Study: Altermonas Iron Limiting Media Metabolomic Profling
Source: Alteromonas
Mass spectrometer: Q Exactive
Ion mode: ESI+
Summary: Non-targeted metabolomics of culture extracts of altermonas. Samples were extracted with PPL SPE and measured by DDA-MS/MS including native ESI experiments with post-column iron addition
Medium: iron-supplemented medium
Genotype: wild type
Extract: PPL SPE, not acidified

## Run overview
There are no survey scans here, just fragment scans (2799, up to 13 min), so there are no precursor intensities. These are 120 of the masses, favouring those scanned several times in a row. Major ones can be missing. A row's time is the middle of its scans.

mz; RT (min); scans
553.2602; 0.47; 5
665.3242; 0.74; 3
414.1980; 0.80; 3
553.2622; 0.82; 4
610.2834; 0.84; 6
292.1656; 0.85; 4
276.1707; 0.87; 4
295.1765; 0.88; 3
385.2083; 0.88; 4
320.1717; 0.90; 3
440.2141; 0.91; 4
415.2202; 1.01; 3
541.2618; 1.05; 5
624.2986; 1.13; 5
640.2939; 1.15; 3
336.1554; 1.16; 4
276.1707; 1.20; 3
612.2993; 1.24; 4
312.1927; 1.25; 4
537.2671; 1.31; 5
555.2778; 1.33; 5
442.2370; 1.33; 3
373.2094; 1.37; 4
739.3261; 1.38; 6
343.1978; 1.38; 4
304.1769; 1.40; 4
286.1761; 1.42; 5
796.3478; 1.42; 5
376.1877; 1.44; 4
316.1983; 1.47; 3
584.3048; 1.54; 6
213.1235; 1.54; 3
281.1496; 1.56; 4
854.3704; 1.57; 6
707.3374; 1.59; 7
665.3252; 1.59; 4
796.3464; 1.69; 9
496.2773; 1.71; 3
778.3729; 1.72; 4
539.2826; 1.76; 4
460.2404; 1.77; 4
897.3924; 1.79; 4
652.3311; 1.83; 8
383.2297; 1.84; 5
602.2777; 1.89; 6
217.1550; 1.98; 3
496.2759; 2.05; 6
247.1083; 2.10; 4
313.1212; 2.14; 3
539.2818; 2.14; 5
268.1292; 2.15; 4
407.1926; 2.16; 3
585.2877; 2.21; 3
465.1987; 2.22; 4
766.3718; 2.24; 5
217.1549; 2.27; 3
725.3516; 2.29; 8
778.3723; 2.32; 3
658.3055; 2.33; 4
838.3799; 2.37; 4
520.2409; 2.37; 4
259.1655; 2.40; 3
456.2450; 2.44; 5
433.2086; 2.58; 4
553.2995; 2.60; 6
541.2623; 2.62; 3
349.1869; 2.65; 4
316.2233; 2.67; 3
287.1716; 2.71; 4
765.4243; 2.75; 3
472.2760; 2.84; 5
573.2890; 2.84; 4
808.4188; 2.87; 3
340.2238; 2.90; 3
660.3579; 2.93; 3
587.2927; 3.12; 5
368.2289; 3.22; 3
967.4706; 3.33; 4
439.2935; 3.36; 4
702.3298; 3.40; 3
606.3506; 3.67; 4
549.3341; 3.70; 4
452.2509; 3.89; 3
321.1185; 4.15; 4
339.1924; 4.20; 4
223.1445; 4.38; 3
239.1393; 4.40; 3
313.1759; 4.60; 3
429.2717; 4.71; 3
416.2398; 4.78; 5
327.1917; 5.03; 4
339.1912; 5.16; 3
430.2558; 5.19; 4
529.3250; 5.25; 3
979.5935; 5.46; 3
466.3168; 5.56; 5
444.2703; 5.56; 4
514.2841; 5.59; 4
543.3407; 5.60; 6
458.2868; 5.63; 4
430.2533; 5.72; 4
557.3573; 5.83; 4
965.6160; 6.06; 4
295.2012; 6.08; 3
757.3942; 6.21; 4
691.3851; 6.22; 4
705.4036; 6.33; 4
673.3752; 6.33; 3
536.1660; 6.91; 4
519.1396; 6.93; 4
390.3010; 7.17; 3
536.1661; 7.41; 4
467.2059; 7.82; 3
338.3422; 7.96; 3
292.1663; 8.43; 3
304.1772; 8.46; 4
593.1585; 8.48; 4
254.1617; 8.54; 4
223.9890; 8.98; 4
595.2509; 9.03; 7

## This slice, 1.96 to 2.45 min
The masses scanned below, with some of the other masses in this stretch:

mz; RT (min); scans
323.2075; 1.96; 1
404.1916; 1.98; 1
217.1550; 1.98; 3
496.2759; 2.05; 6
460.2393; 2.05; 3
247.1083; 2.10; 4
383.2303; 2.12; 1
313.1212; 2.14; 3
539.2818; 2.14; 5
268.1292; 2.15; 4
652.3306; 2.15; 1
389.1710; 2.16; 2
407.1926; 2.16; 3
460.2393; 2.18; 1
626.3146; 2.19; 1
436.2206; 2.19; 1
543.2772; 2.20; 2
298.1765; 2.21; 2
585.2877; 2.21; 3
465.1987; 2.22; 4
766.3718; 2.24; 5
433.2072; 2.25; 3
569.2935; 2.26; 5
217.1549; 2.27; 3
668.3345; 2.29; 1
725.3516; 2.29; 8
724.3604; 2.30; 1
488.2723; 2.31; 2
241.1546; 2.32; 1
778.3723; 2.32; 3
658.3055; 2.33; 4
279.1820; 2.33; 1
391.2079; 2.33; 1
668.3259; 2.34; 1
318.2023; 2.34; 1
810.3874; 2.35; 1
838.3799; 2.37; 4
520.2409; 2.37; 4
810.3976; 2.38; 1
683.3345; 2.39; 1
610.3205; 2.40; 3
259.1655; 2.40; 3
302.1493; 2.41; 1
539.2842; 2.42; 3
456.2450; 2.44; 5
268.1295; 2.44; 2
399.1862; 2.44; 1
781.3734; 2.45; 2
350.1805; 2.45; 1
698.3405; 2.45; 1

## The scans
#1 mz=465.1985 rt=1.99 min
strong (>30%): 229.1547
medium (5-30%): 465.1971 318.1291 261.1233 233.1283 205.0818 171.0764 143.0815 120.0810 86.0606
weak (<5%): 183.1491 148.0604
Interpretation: C21H29N4O8+; most likely C21H28N4O8 as [M+H]+. No structure assigned. Likely class: Carboxylic acids and derivatives.
Assigned peaks:
465.1971 = C21H29N4O8+ (precursor)
318.1291 = C12H20N3O7+
261.1233 = C14H17N2O3+
233.1283 = C13H17N2O2+
229.1547 = C11H21N2O3+
205.0818 = C7H13N2O5+
171.0764 = C7H11N2O3+
143.0815 = C6H11N2O2+
120.0810 = C8H10N+
86.0606 = C4H8NO+
Candidates for C21H28N4O8 [M+H]+, with the chance of each:
NC(Cc1ccccc1)C(=O)N1CC(O)CC1C(=O)NCC(=O)NC(CCC(=O)O)C(=O)O (in silico) (0.21)
something else (0.79)

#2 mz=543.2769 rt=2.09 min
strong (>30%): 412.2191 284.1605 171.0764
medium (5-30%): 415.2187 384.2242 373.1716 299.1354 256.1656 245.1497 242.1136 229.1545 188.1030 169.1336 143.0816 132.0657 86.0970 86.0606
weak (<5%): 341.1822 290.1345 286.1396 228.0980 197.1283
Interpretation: C23H39N6O9+; most likely C23H38N6O9 as [M+H]+. No structure assigned.
Assigned peaks:
415.2187 = C18H31N4O7+
412.2191 = C18H30N5O6+
373.1716 = C15H25N4O7+
284.1605 = C13H22N3O4+
256.1656 = C12H22N3O3+
245.1497 = C11H21N2O4+
242.1136 = C10H16N3O4+
229.1545 = C11H21N2O3+
228.0980 = C9H14N3O4+
197.1283 = C10H17N2O2+
188.1030 = C7H14N3O3+
171.0764 = C7H11N2O3+
169.1336 = C9H17N2O+
143.0816 = C6H11N2O2+
132.0657 = C5H10NO3+
86.0970 = C5H12N+
86.0606 = C4H8NO+

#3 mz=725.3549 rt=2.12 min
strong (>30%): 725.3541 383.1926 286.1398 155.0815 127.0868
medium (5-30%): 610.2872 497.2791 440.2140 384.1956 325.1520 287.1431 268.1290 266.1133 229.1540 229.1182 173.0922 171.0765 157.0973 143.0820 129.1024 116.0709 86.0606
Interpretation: By mass alone: 173.0922 C7H13N2O3+, 171.0765 C7H11N2O3+, 129.1024 C6H13N2O+, 127.0868 C6H11N2O+, 116.0709 C5H10NO2+, 86.0606 C4H8NO+. No formula scored well. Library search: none.

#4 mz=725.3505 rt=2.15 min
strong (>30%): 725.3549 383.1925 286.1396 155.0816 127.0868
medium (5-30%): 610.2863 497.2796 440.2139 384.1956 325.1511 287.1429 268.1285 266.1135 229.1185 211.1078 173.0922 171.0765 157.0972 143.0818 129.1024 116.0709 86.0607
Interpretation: By mass alone: 173.0922 C7H13N2O3+, 171.0765 C7H11N2O3+, 143.0818 C6H11N2O2+, 129.1024 C6H13N2O+, 127.0868 C6H11N2O+, 116.0709 C5H10NO2+, 86.0607 C4H8NO+. No formula scored well. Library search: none.

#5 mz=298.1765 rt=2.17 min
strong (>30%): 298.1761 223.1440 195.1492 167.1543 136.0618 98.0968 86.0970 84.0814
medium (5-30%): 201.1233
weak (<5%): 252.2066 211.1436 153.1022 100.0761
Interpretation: Tentative composition C14H24N3O4+.
Assigned peaks:
298.1761 = C14H24N3O4+ (precursor)
223.1440 = C12H19N2O2+ (C2H5NO2 lost)
201.1233 = C9H17N2O3+ (C5H7NO lost)
195.1492 = C11H19N2O+
167.1543 = C10H19N2+
100.0761 = C5H10NO+
98.0968 = C6H12N+
86.0970 = C5H12N+
84.0814 = C5H10N+

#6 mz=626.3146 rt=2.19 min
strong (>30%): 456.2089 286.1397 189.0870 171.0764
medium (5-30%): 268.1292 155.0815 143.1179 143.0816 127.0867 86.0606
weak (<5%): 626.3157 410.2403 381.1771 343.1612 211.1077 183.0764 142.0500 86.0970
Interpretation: C27H44N7O10+; most likely C27H43N7O10 as [M+H]+. No structure assigned.
Assigned peaks:
626.3157 = C27H44N7O10+ (precursor)
456.2089 = C19H30N5O8+
189.0870 = C7H13N2O4+
171.0764 = C7H11N2O3+
155.0815 = C7H11N2O2+
143.1179 = C7H15N2O+
143.0816 = C6H11N2O2+
127.0867 = C6H11N2O+
86.0606 = C4H8NO+

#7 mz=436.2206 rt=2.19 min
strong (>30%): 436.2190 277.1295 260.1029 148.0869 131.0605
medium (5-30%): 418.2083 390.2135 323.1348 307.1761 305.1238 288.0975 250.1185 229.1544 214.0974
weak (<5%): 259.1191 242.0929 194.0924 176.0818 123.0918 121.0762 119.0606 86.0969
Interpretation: C20H30N5O6+; most likely C20H29N5O6 as [M+H]+. No structure assigned. Likely class: Carboxylic acids and derivatives.
Assigned peaks:
436.2190 = C20H30N5O6+ (precursor)
418.2083 = C20H28N5O5+ (H2O lost)
390.2135 = C19H28N5O4+ (CH2O2 lost)
323.1348 = C14H19N4O5+
307.1761 = C15H23N4O3+
305.1238 = C14H17N4O4+
288.0975 = C14H14N3O4+
277.1295 = C13H17N4O3+
260.1029 = C13H14N3O3+
250.1185 = C12H16N3O3+
242.0929 = C13H12N3O2+
229.1544 = C11H21N2O3+
214.0974 = C12H12N3O+
194.0924 = C9H12N3O2+
176.0818 = C9H10N3O+
148.0869 = C8H10N3+
131.0605 = C8H7N2+
123.0918 = C7H11N2+
121.0762 = C7H9N2+
119.0606 = C7H7N2+
86.0969 = C5H12N+

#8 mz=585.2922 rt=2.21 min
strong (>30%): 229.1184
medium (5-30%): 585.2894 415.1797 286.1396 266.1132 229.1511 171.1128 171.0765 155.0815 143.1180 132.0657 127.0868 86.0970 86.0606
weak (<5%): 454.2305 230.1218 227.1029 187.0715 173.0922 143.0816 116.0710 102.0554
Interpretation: C25H41N6O10+; most likely C25H40N6O10 as [M+H]+. No structure assigned. Likely class: Polypeptides. This scan alone may not settle the call.
Assigned peaks:
585.2894 = C25H41N6O10+ (precursor)
415.1797 = C12H27N6O10+
286.1396 = C12H20N3O5+
266.1132 = C12H16N3O4+
229.1184 = C10H17N2O4+
171.1128 = C8H15N2O2+
171.0765 = C7H11N2O3+
155.0815 = C7H11N2O2+
143.1180 = C7H15N2O+
132.0657 = C5H10NO3+
127.0868 = C6H11N2O+
116.0710 = C5H10NO2+
86.0970 = C5H12N+
86.0606 = C4H8NO+

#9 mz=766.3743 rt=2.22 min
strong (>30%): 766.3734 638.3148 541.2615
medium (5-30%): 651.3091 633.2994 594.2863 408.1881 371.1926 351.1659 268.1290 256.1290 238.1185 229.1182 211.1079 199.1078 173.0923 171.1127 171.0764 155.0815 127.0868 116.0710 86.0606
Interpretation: Tentative composition C33H52N9O12+.
Assigned peaks:
766.3734 = C33H52N9O12+ (precursor)
541.2615 = C23H37N6O9+
268.1290 = C12H18N3O4+
256.1290 = C11H18N3O4+
238.1185 = C11H16N3O3+
229.1182 = C10H17N2O4+
211.1079 = C10H15N2O3+
199.1078 = C9H15N2O3+
173.0923 = C7H13N2O3+
171.1127 = C8H15N2O2+
171.0764 = C7H11N2O3+
155.0815 = C7H11N2O2+
127.0868 = C6H11N2O+
116.0710 = C5H10NO2+
86.0606 = C4H8NO+

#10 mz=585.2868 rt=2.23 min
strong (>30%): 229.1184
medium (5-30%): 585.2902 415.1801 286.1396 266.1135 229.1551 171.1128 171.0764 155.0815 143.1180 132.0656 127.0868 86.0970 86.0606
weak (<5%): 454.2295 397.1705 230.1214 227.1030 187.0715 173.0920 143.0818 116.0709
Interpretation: C25H41N6O10+; most likely C25H40N6O10 as [M+H]+. No structure assigned. Likely class: Polypeptides.
Assigned peaks:
585.2902 = C25H41N6O10+ (precursor)
415.1801 = C12H27N6O10+
286.1396 = C12H20N3O5+
266.1135 = C12H16N3O4+
229.1551 = C11H21N2O3+
229.1184 = C10H17N2O4+
171.1128 = C8H15N2O2+
171.0764 = C7H11N2O3+
155.0815 = C7H11N2O2+
143.1180 = C7H15N2O+
132.0656 = C5H10NO3+
127.0868 = C6H11N2O+
116.0709 = C5H10NO2+
86.0970 = C5H12N+
86.0606 = C4H8NO+

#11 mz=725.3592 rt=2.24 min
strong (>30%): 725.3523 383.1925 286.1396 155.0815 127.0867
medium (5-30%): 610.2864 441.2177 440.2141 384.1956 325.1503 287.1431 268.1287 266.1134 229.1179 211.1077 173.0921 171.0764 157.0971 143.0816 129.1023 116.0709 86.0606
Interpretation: By mass alone: 173.0921 C7H13N2O3+, 171.0764 C7H11N2O3+, 143.0816 C6H11N2O2+, 116.0709 C5H10NO2+, 86.0606 C4H8NO+. No formula scored well. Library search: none.

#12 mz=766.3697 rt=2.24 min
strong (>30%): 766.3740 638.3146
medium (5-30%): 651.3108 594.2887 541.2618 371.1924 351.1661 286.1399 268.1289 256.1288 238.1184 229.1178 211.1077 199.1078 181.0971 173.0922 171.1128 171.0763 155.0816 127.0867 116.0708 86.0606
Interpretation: Tentative composition C33H52N9O12+.
Assigned peaks:
766.3740 = C33H52N9O12+ (precursor)
268.1289 = C12H18N3O4+
256.1288 = C11H18N3O4+
238.1184 = C11H16N3O3+
229.1178 = C10H17N2O4+
211.1077 = C10H15N2O3+
199.1078 = C9H15N2O3+
181.0971 = C9H13N2O2+
173.0922 = C7H13N2O3+
171.1128 = C8H15N2O2+
171.0763 = C7H11N2O3+
155.0816 = C7H11N2O2+
127.0867 = C6H11N2O+
116.0708 = C5H10NO2+
86.0606 = C4H8NO+

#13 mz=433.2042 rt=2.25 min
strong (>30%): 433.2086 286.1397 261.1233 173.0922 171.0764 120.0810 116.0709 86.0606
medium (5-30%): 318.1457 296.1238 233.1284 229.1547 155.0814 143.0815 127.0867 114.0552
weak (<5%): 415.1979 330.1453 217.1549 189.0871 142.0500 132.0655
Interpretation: By mass alone: 173.0922 C7H13N2O3+, 171.0764 C7H11N2O3+, 143.0815 C6H11N2O2+, 120.0810 C8H10N+, 116.0709 C5H10NO2+, 114.0552 C5H8NO2+, 86.0606 C4H8NO+. Possible markers: 120.0810 (phenylalanine immonium). No formula scored well. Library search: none.

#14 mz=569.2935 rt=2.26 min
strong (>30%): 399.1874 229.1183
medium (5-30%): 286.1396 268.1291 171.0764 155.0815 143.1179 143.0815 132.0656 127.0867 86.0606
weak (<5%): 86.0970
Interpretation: C25H41N6O9+; most likely C25H40N6O9 as [M+H]+. No structure assigned.
Assigned peaks:
399.1874 = C17H27N4O7+
286.1396 = C12H20N3O5+
268.1291 = C12H18N3O4+
229.1183 = C10H17N2O4+
171.0764 = C7H11N2O3+
155.0815 = C7H11N2O2+
143.1179 = C7H15N2O+
143.0815 = C6H11N2O2+
132.0656 = C5H10NO3+
127.0867 = C6H11N2O+
86.0606 = C4H8NO+
Candidates for C25H40N6O9 [M+H]+, with the chance of each:
CC(C)CC(NC(=O)CN)C(=O)N1CC(O)CC1C(=O)NCC(=O)N1CCCC1C(=O)N1CC(O)CC1C(=O)O (in silico) (0.08)
CCC(C)C(NC(=O)CN)C(=O)N1CC(O)CC1C(=O)NCC(=O)N1CCCC1C(=O)N1CC(O)CC1C(=O)O (in silico) (0.03)
something else (0.89)

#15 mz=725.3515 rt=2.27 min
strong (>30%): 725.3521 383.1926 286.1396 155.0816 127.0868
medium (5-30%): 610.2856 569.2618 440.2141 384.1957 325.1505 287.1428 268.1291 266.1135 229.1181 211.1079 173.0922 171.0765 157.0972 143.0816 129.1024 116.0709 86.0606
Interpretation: By mass alone: 173.0922 C7H13N2O3+, 171.0765 C7H11N2O3+, 143.0816 C6H11N2O2+, 129.1024 C6H13N2O+, 127.0868 C6H11N2O+, 116.0709 C5H10NO2+, 86.0606 C4H8NO+. No formula scored well. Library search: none.

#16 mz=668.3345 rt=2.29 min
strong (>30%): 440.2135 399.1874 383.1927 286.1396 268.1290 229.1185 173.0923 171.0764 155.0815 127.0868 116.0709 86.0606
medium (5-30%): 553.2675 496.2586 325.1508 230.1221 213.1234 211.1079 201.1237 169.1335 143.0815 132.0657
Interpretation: By mass alone: 173.0923 C7H13N2O3+, 171.0764 C7H11N2O3+, 143.0815 C6H11N2O2+, 132.0657 C5H10NO3+, 127.0868 C6H11N2O+, 116.0709 C5H10NO2+, 86.0606 C4H8NO+. No formula scored well. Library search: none.

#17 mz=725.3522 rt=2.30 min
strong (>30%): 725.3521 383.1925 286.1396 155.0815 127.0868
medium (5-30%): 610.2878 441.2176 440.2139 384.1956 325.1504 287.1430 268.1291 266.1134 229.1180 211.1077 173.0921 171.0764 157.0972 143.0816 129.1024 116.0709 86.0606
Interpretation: By mass alone: 173.0921 C7H13N2O3+, 171.0764 C7H11N2O3+, 143.0816 C6H11N2O2+, 127.0868 C6H11N2O+, 116.0709 C5H10NO2+, 86.0606 C4H8NO+. Ranked ion formulas (unconfirmed): C36H49N6O10+, score 0.11. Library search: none.

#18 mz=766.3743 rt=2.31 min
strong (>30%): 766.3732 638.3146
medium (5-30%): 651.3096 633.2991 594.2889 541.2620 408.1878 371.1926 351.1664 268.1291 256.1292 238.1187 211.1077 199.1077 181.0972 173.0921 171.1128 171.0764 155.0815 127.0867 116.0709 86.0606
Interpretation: Tentative composition C33H52N9O12+.
Assigned peaks:
766.3732 = C33H52N9O12+ (precursor)
268.1291 = C12H18N3O4+
256.1292 = C11H18N3O4+
238.1187 = C11H16N3O3+
211.1077 = C10H15N2O3+
199.1077 = C9H15N2O3+
181.0972 = C9H13N2O2+
173.0921 = C7H13N2O3+
171.1128 = C8H15N2O2+
171.0764 = C7H11N2O3+
155.0815 = C7H11N2O2+
127.0867 = C6H11N2O+
116.0709 = C5H10NO2+
86.0606 = C4H8NO+

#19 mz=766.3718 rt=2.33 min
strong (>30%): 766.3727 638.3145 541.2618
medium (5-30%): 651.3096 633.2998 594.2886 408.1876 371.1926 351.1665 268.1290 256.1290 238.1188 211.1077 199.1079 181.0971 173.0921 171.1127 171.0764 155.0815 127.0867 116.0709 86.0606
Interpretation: Tentative composition C33H52N9O12+.
Assigned peaks:
766.3727 = C33H52N9O12+ (precursor)
268.1290 = C12H18N3O4+
256.1290 = C11H18N3O4+
238.1188 = C11H16N3O3+
211.1077 = C10H15N2O3+
199.1079 = C9H15N2O3+
181.0971 = C9H13N2O2+
173.0921 = C7H13N2O3+
171.1127 = C8H15N2O2+
171.0764 = C7H11N2O3+
155.0815 = C7H11N2O2+
127.0867 = C6H11N2O+
116.0709 = C5H10NO2+
86.0606 = C4H8NO+

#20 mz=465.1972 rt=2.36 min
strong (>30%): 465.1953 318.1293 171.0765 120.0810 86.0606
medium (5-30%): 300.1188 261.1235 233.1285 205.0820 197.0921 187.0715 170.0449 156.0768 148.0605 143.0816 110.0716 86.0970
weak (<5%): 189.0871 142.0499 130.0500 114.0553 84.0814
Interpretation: C21H29N4O8+; most likely C21H28N4O8 as [M+H]+. No structure assigned. Likely class: Carboxylic acids and derivatives.
Assigned peaks:
465.1953 = C21H29N4O8+ (precursor)
318.1293 = C12H20N3O7+
300.1188 = C12H18N3O6+
261.1235 = C14H17N2O3+
233.1285 = C13H17N2O2+
205.0820 = C7H13N2O5+
197.0921 = C9H13N2O3+
189.0871 = C7H13N2O4+
187.0715 = C7H11N2O4+
171.0765 = C7H11N2O3+
170.0449 = C7H8NO4+
156.0768 = C6H10N3O2+
148.0605 = C5H10NO4+
143.0816 = C6H11N2O2+
120.0810 = C8H10N+
114.0553 = C5H8NO2+
110.0716 = C5H8N3+
86.0970 = C5H12N+
86.0606 = C4H8NO+
Candidates for C21H28N4O8 [M+H]+, with the chance of each:
NC(Cc1ccccc1)C(=O)N1CC(O)CC1C(=O)NCC(=O)NC(CCC(=O)O)C(=O)O (in silico) (0.21)
something else (0.79)

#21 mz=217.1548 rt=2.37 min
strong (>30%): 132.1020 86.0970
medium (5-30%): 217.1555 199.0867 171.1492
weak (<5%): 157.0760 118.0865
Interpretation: C10H21N2O3+; most likely C10H20N2O3 as [M+H]+. No structure assigned. Likely class: Carboxylic acids and derivatives.
Assigned peaks:
217.1555 = C10H21N2O3+ (precursor)
171.1492 = C9H19N2O+ (CH2O2 lost)
132.1020 = C6H14NO2+ (C4H7NO lost)
118.0865 = C5H12NO2+ (C5H9NO lost)
86.0970 = C5H12N+

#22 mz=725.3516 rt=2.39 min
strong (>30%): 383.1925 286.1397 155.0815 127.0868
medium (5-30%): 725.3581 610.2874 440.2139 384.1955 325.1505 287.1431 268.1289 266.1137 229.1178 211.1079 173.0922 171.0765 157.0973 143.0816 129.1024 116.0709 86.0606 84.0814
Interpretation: By mass alone: 173.0922 C7H13N2O3+, 171.0765 C7H11N2O3+, 143.0816 C6H11N2O2+, 127.0868 C6H11N2O+, 116.0709 C5H10NO2+, 86.0606 C4H8NO+, 84.0814 C5H10N+. No formula scored well. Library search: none.

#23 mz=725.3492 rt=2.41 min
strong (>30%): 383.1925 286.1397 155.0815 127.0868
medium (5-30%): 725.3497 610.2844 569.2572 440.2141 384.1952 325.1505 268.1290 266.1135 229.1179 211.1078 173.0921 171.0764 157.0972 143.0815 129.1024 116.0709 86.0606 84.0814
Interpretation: By mass alone: 173.0921 C7H13N2O3+, 171.0764 C7H11N2O3+, 143.0815 C6H11N2O2+, 127.0868 C6H11N2O+, 116.0709 C5H10NO2+, 86.0606 C4H8NO+, 84.0814 C5H10N+. No formula scored well. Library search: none.

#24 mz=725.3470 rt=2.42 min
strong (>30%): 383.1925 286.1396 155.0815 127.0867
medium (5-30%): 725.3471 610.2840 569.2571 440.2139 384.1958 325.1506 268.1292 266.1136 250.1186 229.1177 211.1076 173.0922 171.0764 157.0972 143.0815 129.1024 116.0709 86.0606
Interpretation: By mass alone: 173.0922 C7H13N2O3+, 171.0764 C7H11N2O3+, 143.0815 C6H11N2O2+, 116.0709 C5H10NO2+, 86.0606 C4H8NO+. Ranked ion formulas (unconfirmed): C30H53N4O16+, score 0.10. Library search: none.

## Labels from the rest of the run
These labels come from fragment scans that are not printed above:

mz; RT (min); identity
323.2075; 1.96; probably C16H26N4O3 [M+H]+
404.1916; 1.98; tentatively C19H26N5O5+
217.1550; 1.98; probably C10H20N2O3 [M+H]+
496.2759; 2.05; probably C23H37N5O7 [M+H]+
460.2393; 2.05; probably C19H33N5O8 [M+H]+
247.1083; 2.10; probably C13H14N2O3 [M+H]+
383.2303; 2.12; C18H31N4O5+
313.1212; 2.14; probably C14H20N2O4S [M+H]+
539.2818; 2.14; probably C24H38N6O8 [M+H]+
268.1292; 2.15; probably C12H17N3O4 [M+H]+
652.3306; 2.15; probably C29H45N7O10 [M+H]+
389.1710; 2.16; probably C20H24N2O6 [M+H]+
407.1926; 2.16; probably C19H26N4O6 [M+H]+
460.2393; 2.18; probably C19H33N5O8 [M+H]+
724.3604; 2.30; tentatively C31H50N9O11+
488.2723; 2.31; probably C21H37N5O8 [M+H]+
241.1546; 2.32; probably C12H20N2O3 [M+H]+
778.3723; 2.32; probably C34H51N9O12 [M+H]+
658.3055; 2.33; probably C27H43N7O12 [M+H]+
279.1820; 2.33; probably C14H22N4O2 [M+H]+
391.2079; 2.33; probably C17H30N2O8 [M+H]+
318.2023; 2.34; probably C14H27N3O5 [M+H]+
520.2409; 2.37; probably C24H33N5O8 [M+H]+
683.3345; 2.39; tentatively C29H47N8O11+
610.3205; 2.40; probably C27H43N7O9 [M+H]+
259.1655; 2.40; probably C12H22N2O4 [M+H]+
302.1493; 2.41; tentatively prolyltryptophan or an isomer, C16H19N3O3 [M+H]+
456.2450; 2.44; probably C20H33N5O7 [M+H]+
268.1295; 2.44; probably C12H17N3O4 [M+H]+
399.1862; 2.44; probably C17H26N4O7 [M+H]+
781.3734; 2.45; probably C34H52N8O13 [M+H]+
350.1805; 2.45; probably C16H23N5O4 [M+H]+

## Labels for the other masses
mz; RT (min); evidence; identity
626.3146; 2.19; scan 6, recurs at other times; probably C27H43N7O10 [M+H]+ (perhaps background, or a peak's tail)
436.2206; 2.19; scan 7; probably C20H29N5O6 [M+H]+
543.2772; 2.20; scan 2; probably C23H38N6O9 [M+H]+
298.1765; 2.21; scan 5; tentatively C14H24N3O4+
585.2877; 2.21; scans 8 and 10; probably C25H40N6O10 [M+H]+
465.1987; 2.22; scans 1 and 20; probably C21H28N4O8 [M+H]+
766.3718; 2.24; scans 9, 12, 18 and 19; tentatively C33H52N9O12+
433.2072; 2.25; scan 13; unknown
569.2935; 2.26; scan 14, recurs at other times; probably C25H40N6O9 [M+H]+ (perhaps background, or a peak's tail)
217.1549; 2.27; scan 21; probably C10H20N2O3 [M+H]+
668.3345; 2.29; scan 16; unknown
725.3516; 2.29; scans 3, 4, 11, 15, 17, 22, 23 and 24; unknown
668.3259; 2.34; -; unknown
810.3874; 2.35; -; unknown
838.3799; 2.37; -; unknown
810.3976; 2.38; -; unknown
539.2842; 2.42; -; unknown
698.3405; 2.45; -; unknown